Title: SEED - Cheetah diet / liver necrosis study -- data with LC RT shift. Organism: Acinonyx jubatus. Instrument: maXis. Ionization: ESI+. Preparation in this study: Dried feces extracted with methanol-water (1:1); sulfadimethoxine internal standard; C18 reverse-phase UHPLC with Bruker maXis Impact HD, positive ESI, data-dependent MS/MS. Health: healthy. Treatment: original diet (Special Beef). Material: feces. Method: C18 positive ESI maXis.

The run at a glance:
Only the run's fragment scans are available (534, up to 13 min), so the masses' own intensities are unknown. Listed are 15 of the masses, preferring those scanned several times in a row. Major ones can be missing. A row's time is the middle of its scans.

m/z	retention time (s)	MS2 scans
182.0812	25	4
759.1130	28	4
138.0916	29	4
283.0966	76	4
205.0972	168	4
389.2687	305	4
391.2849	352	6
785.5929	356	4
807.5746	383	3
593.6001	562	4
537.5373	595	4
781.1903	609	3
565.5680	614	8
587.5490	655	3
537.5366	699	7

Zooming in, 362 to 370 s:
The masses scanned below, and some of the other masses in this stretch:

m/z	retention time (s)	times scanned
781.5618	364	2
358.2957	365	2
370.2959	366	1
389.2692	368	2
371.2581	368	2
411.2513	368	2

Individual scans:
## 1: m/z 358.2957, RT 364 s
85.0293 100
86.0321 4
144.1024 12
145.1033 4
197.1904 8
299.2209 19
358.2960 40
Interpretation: Fragments are those of a acylcarnitine. Mass fits CAR 13:0, C20H39NO4, as [M+H]+. Branching and the place of the chain on the backbone are not determined.
Assigned peaks:
- m/z 85.0293 C4H5O2+
- m/z 144.1024 C7H14NO2+
- m/z 197.1904 C13H25O+
- m/z 299.2209 C17H31O4+ (C3H9N lost)
- m/z 358.2960 C20H40NO4+ precursor

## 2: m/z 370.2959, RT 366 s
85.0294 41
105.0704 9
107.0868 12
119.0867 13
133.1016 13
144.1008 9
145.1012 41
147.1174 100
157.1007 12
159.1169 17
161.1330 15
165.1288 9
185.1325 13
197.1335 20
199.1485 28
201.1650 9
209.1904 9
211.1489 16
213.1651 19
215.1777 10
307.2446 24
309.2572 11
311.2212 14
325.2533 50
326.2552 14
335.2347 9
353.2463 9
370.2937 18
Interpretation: CAR 14:1, C21H39NO4, [M+H]+; acylcarnitine by its class-specific fragments.
Assigned peaks:
- m/z 85.0294 C4H5O2+
- m/z 105.0704 C8H9+
- m/z 119.0867 C9H11+
- m/z 133.1016 C10H13+
- m/z 145.1012 C11H13+
- m/z 147.1174 C11H15+
- m/z 157.1007 C12H13+
- m/z 159.1169 C12H15+
- m/z 161.1330 C12H17+
- m/z 185.1325 C14H17+
- m/z 197.1335 C15H17+
- m/z 199.1485 C15H19+
- m/z 201.1650 C15H21+
- m/z 209.1904 C14H25O+
- m/z 311.2212 C18H31O4+ (C3H9N lost)
- m/z 370.2937 C21H40NO4+ precursor

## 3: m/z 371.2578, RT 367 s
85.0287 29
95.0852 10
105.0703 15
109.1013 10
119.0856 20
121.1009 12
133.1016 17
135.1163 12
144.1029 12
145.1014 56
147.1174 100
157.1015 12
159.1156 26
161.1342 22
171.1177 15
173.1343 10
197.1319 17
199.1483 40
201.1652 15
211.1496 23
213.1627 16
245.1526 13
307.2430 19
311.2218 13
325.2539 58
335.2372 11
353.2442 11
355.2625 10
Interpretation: Ion formula C24H35O3+; adduct and structure open. Estimated probability 1.00. Likely class: Steroids and steroid derivatives.
Assigned peaks:
- m/z 85.0287 C4H5O2+
- m/z 95.0852 C7H11+
- m/z 105.0703 C8H9+
- m/z 109.1013 C8H13+
- m/z 119.0856 C9H11+
- m/z 121.1009 C9H13+
- m/z 133.1016 C10H13+
- m/z 135.1163 C10H15+
- m/z 145.1014 C11H13+
- m/z 147.1174 C11H15+
- m/z 157.1015 C12H13+
- m/z 171.1177 C13H15+
- m/z 197.1319 C15H17+
- m/z 199.1483 C15H19+
- m/z 211.1496 C16H19+
- m/z 307.2430 C23H31+ (CH2O2 + H2O lost)
- m/z 325.2539 C23H33O+ (CH2O2 lost)
- m/z 335.2372 C24H31O+ (2 H2O lost)

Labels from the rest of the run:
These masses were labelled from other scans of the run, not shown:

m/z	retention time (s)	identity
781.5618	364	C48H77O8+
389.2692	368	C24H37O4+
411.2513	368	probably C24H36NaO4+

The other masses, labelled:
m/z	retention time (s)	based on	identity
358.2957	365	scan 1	CAR 13:0, C20H39NO4 [M+H]+
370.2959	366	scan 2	CAR 14:1, C21H39NO4 [M+H]+
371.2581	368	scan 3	C24H35O3+